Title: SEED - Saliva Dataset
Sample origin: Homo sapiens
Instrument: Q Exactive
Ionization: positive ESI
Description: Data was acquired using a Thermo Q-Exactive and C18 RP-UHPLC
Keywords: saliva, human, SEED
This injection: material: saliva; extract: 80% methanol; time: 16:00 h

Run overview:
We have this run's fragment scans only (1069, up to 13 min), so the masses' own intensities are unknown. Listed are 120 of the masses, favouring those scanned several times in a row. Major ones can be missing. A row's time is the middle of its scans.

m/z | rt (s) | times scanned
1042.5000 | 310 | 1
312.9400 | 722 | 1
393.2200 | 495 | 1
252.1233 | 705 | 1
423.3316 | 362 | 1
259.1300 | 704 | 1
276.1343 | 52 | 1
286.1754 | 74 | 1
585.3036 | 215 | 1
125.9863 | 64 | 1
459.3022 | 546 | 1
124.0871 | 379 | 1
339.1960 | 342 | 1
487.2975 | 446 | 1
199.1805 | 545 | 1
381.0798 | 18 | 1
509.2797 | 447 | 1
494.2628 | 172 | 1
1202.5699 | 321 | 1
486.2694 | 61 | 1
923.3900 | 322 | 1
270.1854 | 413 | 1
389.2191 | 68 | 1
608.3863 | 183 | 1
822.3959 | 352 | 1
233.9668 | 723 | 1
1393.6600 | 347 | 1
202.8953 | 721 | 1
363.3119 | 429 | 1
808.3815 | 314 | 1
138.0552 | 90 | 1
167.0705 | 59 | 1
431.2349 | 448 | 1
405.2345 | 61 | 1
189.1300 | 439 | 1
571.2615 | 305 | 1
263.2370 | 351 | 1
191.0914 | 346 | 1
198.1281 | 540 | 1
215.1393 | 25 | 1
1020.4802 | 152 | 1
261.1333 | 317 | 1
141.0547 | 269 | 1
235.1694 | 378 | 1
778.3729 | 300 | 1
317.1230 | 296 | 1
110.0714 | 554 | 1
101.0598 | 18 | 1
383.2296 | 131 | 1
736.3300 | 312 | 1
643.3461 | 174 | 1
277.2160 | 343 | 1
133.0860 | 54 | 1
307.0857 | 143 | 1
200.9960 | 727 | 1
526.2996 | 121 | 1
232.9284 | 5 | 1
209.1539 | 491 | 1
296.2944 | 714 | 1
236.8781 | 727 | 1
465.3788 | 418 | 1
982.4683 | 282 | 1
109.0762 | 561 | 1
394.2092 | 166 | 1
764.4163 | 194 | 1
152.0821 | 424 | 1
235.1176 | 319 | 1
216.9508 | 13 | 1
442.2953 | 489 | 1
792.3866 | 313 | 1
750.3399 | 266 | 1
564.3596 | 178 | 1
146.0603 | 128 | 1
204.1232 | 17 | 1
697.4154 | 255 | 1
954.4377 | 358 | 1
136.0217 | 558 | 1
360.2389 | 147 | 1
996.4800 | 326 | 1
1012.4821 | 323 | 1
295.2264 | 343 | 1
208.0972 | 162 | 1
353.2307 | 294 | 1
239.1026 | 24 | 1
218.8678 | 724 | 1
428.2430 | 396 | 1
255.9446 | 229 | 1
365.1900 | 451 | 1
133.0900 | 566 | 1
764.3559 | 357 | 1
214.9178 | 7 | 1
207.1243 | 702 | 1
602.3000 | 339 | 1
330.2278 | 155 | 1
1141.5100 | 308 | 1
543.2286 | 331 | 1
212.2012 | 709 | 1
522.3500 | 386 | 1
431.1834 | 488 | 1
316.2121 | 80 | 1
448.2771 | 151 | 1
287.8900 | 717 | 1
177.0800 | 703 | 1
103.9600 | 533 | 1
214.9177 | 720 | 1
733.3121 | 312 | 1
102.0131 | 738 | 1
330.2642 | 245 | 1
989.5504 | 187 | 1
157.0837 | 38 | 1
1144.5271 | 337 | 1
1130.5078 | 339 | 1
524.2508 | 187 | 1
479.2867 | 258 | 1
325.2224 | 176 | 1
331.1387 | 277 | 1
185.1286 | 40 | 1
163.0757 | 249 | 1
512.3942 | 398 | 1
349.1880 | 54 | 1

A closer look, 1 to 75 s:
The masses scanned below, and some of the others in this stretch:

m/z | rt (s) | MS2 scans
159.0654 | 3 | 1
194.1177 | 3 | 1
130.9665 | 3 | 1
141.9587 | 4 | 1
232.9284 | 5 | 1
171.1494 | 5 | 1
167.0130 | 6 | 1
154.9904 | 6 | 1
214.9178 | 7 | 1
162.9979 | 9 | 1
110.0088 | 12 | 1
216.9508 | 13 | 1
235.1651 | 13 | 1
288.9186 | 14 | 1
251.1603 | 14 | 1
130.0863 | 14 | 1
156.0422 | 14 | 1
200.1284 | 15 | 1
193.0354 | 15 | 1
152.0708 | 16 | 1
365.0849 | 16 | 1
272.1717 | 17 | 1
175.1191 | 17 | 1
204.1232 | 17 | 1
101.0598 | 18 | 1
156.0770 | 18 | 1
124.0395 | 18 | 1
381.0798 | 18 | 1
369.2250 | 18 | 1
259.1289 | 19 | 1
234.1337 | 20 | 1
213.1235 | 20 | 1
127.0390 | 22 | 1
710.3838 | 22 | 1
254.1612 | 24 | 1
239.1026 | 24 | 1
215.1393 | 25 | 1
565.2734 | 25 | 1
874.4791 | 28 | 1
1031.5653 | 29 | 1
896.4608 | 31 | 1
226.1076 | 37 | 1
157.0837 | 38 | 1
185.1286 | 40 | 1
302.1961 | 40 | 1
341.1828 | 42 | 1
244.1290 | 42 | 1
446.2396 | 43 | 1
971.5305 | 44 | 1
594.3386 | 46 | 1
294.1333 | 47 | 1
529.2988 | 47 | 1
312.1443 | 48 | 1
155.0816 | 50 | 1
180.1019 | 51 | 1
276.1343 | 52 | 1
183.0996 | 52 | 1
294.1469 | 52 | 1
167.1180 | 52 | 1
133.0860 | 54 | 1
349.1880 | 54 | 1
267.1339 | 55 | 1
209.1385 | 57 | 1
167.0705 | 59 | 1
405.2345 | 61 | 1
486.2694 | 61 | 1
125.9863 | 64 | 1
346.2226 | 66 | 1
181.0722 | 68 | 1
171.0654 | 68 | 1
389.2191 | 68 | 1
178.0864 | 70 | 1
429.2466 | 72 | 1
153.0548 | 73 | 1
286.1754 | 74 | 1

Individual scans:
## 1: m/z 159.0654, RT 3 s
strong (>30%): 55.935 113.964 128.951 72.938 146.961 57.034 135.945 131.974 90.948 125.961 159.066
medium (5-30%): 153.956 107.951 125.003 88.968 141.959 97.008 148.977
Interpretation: Tentative composition C7H11O4+. This scan alone may not settle the call. Much of the strong signal is not assigned to this ion.

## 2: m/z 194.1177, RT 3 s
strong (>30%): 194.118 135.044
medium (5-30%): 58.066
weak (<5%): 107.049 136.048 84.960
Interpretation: Tentatively (4-carboxyphenyl)methyl-trimethylazanium, C[N+](C)(C)Cc1ccc(C(=O)O)cc1 (C11H16NO2, [M]+).
Candidates for C11H16NO2 [M]+, with the chance of each: (4-carboxyphenyl)methyl-trimethylazanium, C[N+](C)(C)Cc1ccc(C(=O)O)cc1, p=0.58; (3-carboxyphenyl)methyl-trimethylazanium, C[N+](C)(C)Cc1cccc(C(=O)O)c1, p=0.06; other, p=0.36
Peak formulas, by exact mass: 58.066 C3H8N+; 107.049 C7H7O+ (loss of C4H9NO); 135.044 C8H7O2+ (loss of C3H9N); 194.118 C11H16NO2+ precursor

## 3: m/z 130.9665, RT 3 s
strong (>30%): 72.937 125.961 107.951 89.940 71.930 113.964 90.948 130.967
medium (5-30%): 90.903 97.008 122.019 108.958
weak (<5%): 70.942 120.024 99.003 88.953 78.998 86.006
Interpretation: Probably not a sample metabolite as such: iron adduct ion, FeC2H5NO2+.

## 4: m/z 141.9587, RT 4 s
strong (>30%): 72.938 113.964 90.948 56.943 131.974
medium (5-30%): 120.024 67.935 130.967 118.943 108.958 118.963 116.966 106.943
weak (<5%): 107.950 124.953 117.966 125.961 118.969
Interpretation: Reads as inorganic or metal-containing ion.

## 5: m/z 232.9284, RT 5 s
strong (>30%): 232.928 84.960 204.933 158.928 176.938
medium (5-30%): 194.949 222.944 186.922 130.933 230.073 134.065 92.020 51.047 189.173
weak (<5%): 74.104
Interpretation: Reads as inorganic or metal-containing ion.

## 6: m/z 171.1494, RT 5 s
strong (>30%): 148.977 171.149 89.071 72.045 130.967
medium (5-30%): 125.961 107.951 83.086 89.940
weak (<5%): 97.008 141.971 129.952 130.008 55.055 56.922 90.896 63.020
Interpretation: Tentative composition C9H19N2O+.

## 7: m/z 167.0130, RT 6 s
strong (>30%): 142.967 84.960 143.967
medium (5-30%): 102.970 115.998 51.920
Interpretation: Reads as inorganic or metal-containing ion.

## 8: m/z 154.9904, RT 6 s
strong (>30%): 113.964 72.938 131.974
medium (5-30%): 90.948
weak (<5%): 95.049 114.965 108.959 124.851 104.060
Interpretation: Reads as inorganic or metal-containing ion.

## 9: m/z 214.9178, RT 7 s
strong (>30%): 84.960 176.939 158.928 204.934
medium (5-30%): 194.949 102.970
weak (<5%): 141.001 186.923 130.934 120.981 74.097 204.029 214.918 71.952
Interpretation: Reads as inorganic or metal-containing ion.

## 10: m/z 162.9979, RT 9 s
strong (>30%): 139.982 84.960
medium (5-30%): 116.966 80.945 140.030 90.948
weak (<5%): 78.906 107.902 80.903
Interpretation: Reads as inorganic or metal-containing ion.

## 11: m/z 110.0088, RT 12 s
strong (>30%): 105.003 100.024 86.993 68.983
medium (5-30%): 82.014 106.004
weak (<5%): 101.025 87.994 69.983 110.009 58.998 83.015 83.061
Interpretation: Probably not a sample metabolite as such: magnesium adduct ion, MgC3H4NO2+.

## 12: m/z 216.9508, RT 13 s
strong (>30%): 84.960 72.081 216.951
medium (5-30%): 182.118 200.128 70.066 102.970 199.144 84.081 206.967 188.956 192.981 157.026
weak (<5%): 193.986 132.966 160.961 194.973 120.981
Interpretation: Reads as inorganic or metal-containing ion. This scan alone may not settle the call.

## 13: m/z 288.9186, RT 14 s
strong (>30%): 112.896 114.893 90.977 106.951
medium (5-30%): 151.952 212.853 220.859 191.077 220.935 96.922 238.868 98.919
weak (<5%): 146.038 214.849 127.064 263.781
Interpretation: Reads as inorganic or metal-containing ion.

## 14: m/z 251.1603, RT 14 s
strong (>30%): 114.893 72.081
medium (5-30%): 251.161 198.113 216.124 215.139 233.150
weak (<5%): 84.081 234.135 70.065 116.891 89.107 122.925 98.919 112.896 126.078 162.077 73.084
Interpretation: C10H23N2O5+; most likely C10H22N2O5 as [M+H]+. No structure assigned. Much of the strong signal is not assigned to this ion.

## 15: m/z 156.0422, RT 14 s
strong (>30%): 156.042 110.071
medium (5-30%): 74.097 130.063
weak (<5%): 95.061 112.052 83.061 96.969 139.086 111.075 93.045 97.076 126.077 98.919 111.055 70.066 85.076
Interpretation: Reads as inorganic or metal-containing ion. This scan alone may not settle the call.

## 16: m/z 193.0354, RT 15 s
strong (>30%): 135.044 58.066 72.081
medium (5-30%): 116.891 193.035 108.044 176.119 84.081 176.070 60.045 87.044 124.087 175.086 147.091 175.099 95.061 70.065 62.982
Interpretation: Small ions: 87.044 C4H7O2+. Formula: undetermined. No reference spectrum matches.

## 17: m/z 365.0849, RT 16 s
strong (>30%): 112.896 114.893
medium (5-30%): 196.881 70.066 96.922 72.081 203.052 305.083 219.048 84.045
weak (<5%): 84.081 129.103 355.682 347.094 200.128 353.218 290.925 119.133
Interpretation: Small ions: 84.045 C4H6NO+, 72.081 C4H10N+, 70.066 C4H8N+. Often a marker: 70.066 (proline immonium); isomers are possible. Formula: undetermined. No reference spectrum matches.

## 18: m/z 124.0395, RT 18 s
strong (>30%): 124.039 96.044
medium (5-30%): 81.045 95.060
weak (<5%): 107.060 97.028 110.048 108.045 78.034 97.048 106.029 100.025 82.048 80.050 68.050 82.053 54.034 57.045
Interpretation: C6H6NO2+; most likely C6H5NO2 as [M+H]+. No structure assigned.
Candidates for C6H5NO2 [M+H]+, with the chance of each: 5-iminocyclohex-3-ene-1,2-dione, N=C1C=CC(=O)C(=O)C1, p=0.06; 6-iminocyclohex-3-ene-1,2-dione, N=C1CC=CC(=O)C1=O, p=0.06; other, p=0.88
Peak formulas, by exact mass: 96.044 C5H6NO+ (loss of CO); 97.028 C5H5O2+ (loss of HCN); 124.039 C6H6NO2+ precursor

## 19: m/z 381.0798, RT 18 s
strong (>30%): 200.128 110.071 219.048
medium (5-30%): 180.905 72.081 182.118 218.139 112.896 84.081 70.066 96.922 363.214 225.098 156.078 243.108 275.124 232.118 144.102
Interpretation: Reads as inorganic or metal-containing ion. This scan alone may not settle the call.

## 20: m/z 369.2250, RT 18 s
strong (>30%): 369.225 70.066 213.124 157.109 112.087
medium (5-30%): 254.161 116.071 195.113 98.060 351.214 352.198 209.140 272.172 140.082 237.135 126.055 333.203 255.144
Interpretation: Likely H-arg-pro-pro-oh sulfate salt, NC(N)=NCCCC(N)C(=O)N1CCCC1C(=O)N1CCCC1C(=O)O or a close isomer (C16H28N6O4, [M+H]+). Class: Polypeptides.
Peak formulas, by exact mass: 70.066 C4H8N+; 98.060 C5H8NO+; 112.087 C5H10N3+; 116.071 C5H10NO2+; 126.055 C6H8NO2+; 140.082 C6H10N3O+; 157.109 C6H13N4O+; 195.113 C10H15N2O2+; 209.140 C10H17N4O+; 213.124 C10H17N2O3+; 237.135 C11H17N4O2+; 254.161 C11H20N5O2+; 272.172 C11H22N5O3+ (loss of C5H7NO); 333.203 C16H25N6O2+ (loss of 2 H2O); 351.214 C16H27N6O3+ (loss of H2O); 352.198 C16H26N5O4+ (loss of NH3); 369.225 C16H29N6O4+ precursor

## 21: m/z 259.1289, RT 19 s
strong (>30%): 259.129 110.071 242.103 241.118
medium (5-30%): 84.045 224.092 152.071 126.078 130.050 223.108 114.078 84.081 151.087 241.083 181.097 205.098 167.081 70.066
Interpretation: C11H19N2O5+; most likely C11H18N2O5 as [M+H]+. No structure assigned. Class: Carboxylic acids and derivatives.
Peak formulas, by exact mass: 70.066 C4H8N+; 84.045 C4H6NO+; 84.081 C5H10N+; 130.050 C5H8NO3+; 151.087 C8H11N2O+; 152.071 C8H10NO2+; 167.081 C8H11N2O2+ (loss of C3H8O3); 181.097 C9H13N2O2+ (loss of C2H6O3); 205.098 C11H13N2O2+ (loss of 3 H2O); 223.108 C11H15N2O3+ (loss of 2 H2O); 224.092 C11H14NO4+ (loss of H2O + NH3); 241.118 C11H17N2O4+ (loss of H2O); 242.103 C11H16NO5+ (loss of NH3); 259.129 C11H19N2O5+ precursor

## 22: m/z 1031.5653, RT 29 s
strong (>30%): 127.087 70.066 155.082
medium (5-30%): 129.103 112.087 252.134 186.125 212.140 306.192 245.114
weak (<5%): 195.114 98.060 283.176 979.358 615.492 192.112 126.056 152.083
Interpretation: Tentative composition C46H75N14O13+.
Peak formulas, by exact mass: 70.066 C4H8N+; 98.060 C5H8NO+; 112.087 C5H10N3+; 127.087 C6H11N2O+; 129.103 C6H13N2O+; 155.082 C7H11N2O2+; 186.125 C8H16N3O2+; 195.114 C10H15N2O2+; 212.140 C10H18N3O2+; 252.134 C12H18N3O3+

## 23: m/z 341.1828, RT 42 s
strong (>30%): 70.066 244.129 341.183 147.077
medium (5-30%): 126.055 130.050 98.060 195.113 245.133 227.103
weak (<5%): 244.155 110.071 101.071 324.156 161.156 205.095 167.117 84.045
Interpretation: Tentatively Pro-Pro-Gln, NC(=O)CCC(NC(=O)C1CCCN1C(=O)C1CCCN1)C(=O)O or a related isomer (C15H24N4O5, [M+H]+). Class: Polypeptides.
Candidates for C15H24N4O5 [M+H]+, with the chance of each: Pro-Pro-Gln, NC(=O)CCC(NC(=O)C1CCCN1C(=O)C1CCCN1)C(=O)O, p=0.43; other, p=0.57
Peak formulas, by exact mass: 70.066 C4H8N+; 98.060 C5H8NO+; 126.055 C6H8NO2+; 130.050 C5H8NO3+; 147.077 C5H11N2O3+; 195.113 C10H15N2O2+; 227.103 C10H15N2O4+; 244.129 C10H18N3O4+ (loss of C5H7NO); 341.183 C15H25N4O5+ precursor

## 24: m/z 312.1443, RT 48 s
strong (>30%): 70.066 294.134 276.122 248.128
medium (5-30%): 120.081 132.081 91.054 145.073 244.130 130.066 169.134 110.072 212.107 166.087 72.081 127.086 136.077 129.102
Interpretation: Ion formula C15H22NO6+; adduct and structure open. This ion alone may not settle the call.
Peak formulas, by exact mass: 70.066 C4H8N+; 72.081 C4H10N+; 91.054 C7H7+; 120.081 C8H10N+; 130.066 C9H8N+; 132.081 C9H10N+; 136.077 C8H10NO+; 166.087 C9H12NO2+; 212.107 C14H14NO+; 248.128 C14H18NO3+ (loss of CH2O2 + H2O); 294.134 C15H20NO5+ (loss of H2O)

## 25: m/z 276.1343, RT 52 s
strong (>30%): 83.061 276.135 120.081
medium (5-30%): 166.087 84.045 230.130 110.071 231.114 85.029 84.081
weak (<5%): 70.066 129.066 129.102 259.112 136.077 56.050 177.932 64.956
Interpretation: Ion formula C14H18N3O3+; adduct and structure open. Class: Carboxylic acids and derivatives.
Peak formulas, by exact mass: 83.061 C4H7N2+; 84.045 C4H6NO+; 84.081 C5H10N+; 85.029 C4H5O2+; 110.071 C5H8N3+; 120.081 C8H10N+; 166.087 C9H12NO2+; 230.130 C13H16N3O+ (loss of CH2O2); 231.114 C13H15N2O2+ (loss of CH3NO); 276.135 C14H18N3O3+ precursor

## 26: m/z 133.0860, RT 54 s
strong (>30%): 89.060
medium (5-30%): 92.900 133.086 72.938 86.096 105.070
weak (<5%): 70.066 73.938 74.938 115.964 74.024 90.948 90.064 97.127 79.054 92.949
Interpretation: C6H13O3+; most likely C6H12O3 as [M+H]+. No structure assigned.
Candidates for C6H12O3 [M+H]+, with the chance of each: Paraldehyde, CC1OC(C)OC(C)O1, p=0.22; 9-Crown-3, C1COCCOCCO1, p=0.19; other, p=0.59
Peak formulas, by exact mass: 89.060 C4H9O2+ (loss of C2H4O); 133.086 C6H13O3+ precursor

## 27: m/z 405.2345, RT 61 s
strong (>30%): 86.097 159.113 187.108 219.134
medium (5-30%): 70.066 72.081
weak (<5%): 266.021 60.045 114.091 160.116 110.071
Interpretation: C17H33N4O7+; most likely C17H32N4O7 as [M+H]+. No structure assigned. Class: Polypeptides.
Candidates for C17H32N4O7 [M+H]+, with the chance of each: CC(C)CC(NC(=O)C(NC(=O)C(N)CO)C(C)C)C(=O)NC(CO)C(=O)O, p=0.44; CCC(C)C(NC(=O)C(NC(=O)C(N)CO)C(C)C)C(=O)NC(CO)C(=O)O (in silico), p=0.04; other, p=0.52
Peak formulas, by exact mass: 70.066 C4H8N+; 72.081 C4H10N+; 86.097 C5H12N+; 159.113 C7H15N2O2+; 187.108 C8H15N2O3+; 219.134 C9H19N2O4+

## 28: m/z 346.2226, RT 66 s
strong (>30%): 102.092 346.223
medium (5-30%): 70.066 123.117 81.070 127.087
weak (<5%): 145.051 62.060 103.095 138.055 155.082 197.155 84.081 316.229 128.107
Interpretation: C17H32NO6+; most likely C17H31NO6 as [M+H]+. No structure assigned.
Candidates for C17H31NO6 [M+H]+, with the chance of each: CC1(C)CC(OC(=O)CCC(=O)OCCO)CC(C)(C)N1CCO (in silico), p=0.16; CC1(C)CC(OCCOC(=O)CCC(=O)O)CC(C)(C)N1CCO (in silico), p=0.05; other, p=0.79
Peak formulas, by exact mass: 70.066 C4H8N+; 81.070 C6H9+; 102.092 C5H12NO+; 123.117 C9H15+; 346.223 C17H32NO6+ precursor

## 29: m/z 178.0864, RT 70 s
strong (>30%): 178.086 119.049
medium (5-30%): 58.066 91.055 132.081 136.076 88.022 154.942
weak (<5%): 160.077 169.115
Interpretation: Ion formula C10H12NO2+; adduct and structure open.
Candidates for C10H13NO3 [M+H-H2O]+, with the chance of each: N-Acetyldopamine, CC(=O)NCCc1ccc(O)c(O)c1, p=0.28; other, p=0.72
Peak formulas, by exact mass: 58.066 C3H8N+; 91.055 C7H7+ (loss of C3H5NO2); 119.049 C8H7O+ (loss of C2H5NO); 132.081 C9H10N+ (loss of CH2O2); 136.076 C8H10NO+ (loss of C2H2O); 178.086 C10H12NO2+ precursor

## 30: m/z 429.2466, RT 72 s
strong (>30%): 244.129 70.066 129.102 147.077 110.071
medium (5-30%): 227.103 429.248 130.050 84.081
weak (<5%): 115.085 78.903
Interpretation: C18H33N6O6+; most likely C18H32N6O6 as [M+H]+. No structure assigned. Class: Polypeptides.
Candidates for C18H32N6O6 [M+H]+, with the chance of each: NCCCCC(NC(=O)CN)C(=O)N1CCCC1C(=O)NC(CCC(N)=O)C(=O)O (in silico), p=0.20; other, p=0.80
Peak formulas, by exact mass: 70.066 C4H8N+; 84.081 C5H10N+; 110.071 C5H8N3+; 129.102 C6H13N2O+; 130.050 C5H8NO3+; 147.077 C5H11N2O3+; 227.103 C10H15N2O4+; 244.129 C10H18N3O4+; 429.248 C18H33N6O6+ precursor

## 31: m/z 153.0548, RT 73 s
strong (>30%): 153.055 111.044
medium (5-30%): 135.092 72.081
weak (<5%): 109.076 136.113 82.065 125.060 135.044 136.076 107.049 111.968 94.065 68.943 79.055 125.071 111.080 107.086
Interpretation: Ion formula C8H9O3+; adduct and structure open.
Peak formulas, by exact mass: 111.044 C6H7O2+ (loss of C2H2O); 153.055 C8H9O3+ precursor

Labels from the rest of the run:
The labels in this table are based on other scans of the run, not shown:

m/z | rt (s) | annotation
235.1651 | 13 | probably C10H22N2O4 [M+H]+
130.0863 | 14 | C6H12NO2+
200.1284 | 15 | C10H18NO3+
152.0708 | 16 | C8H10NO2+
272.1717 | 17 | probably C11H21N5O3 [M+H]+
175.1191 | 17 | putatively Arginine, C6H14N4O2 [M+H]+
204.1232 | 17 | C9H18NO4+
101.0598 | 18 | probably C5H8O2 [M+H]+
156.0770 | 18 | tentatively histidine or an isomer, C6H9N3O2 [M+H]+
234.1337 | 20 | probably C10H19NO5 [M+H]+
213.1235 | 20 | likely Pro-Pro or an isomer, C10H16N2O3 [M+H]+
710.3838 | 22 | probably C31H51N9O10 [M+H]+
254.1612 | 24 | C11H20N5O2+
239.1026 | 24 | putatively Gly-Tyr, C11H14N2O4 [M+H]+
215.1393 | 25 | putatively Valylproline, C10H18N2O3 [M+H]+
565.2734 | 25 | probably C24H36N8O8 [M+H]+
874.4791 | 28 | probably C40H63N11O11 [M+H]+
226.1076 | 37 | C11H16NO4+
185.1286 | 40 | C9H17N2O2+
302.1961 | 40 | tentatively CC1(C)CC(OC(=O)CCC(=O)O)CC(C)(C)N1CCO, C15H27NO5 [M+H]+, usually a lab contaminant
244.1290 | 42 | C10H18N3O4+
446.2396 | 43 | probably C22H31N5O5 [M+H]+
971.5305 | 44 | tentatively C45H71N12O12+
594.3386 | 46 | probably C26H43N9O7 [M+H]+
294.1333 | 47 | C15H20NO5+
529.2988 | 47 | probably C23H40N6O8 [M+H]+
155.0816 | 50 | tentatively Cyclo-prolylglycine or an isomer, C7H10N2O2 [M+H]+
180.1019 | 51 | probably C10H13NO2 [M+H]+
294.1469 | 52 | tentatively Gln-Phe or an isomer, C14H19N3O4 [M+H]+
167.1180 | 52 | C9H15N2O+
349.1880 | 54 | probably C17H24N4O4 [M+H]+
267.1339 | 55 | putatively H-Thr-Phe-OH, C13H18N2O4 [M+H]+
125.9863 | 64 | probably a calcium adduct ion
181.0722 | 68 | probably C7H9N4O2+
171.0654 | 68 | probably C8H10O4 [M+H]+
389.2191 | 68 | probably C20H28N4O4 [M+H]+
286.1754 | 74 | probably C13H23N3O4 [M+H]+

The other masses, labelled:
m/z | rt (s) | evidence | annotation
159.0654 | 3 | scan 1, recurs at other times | tentatively C7H11O4+ (the spectrum may be mixed) (perhaps background, or a peak's tail)
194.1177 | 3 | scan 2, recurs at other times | tentatively (4-carboxyphenyl)methyl-trimethylazanium, C11H16NO2 [M]+, usually a lab contaminant (perhaps background, or a peak's tail)
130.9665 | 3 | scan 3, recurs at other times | probably an iron adduct ion (perhaps background, or a peak's tail)
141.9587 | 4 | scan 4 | probably an inorganic or metal-containing ion
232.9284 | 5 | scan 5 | probably an inorganic or metal-containing ion
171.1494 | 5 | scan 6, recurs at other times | tentatively C9H19N2O+ (perhaps background, or a peak's tail)
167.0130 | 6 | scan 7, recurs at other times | probably an inorganic or metal-containing ion (perhaps background, or a peak's tail)
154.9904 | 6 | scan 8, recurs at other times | probably an inorganic or metal-containing ion (perhaps background, or a peak's tail)
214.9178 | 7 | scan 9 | probably an inorganic or metal-containing ion
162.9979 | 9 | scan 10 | probably an inorganic or metal-containing ion
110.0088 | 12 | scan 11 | probably a magnesium adduct ion
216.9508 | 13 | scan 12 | probably an inorganic or metal-containing ion
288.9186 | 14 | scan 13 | probably an inorganic or metal-containing ion
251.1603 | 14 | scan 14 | probably C10H22N2O5 [M+H]+ (the spectrum may be mixed)
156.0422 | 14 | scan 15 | probably an inorganic or metal-containing ion
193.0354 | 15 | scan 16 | unknown
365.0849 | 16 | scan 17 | unknown
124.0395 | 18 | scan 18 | probably C6H5NO2 [M+H]+
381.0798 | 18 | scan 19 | probably an inorganic or metal-containing ion
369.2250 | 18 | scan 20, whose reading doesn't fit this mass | unknown
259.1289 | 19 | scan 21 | probably C11H18N2O5 [M+H]+
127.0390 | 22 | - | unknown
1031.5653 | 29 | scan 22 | tentatively C46H75N14O13+
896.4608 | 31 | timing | probably [M+Na]+ of the molecule that gives 874.4791 (C40H63N11O11)
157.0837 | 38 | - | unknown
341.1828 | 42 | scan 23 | tentatively Pro-Pro-Gln or an isomer, C15H24N4O5 [M+H]+
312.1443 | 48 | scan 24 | probably C15H22NO6+
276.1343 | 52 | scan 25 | C14H18N3O3+
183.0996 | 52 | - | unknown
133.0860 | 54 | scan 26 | probably C6H12O3 [M+H]+
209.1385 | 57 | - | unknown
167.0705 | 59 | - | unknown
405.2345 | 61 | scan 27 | probably C17H32N4O7 [M+H]+
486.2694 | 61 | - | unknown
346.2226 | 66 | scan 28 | probably C17H31NO6 [M+H]+
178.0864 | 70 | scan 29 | C10H12NO2+
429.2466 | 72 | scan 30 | probably C18H32N6O6 [M+H]+
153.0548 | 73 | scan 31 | C8H9O3+

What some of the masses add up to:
- At 28 s, 2 masses probably come from one molecule, C40H63N11O11: 874.4791 [M+H]+ and 896.4608 [M+Na]+.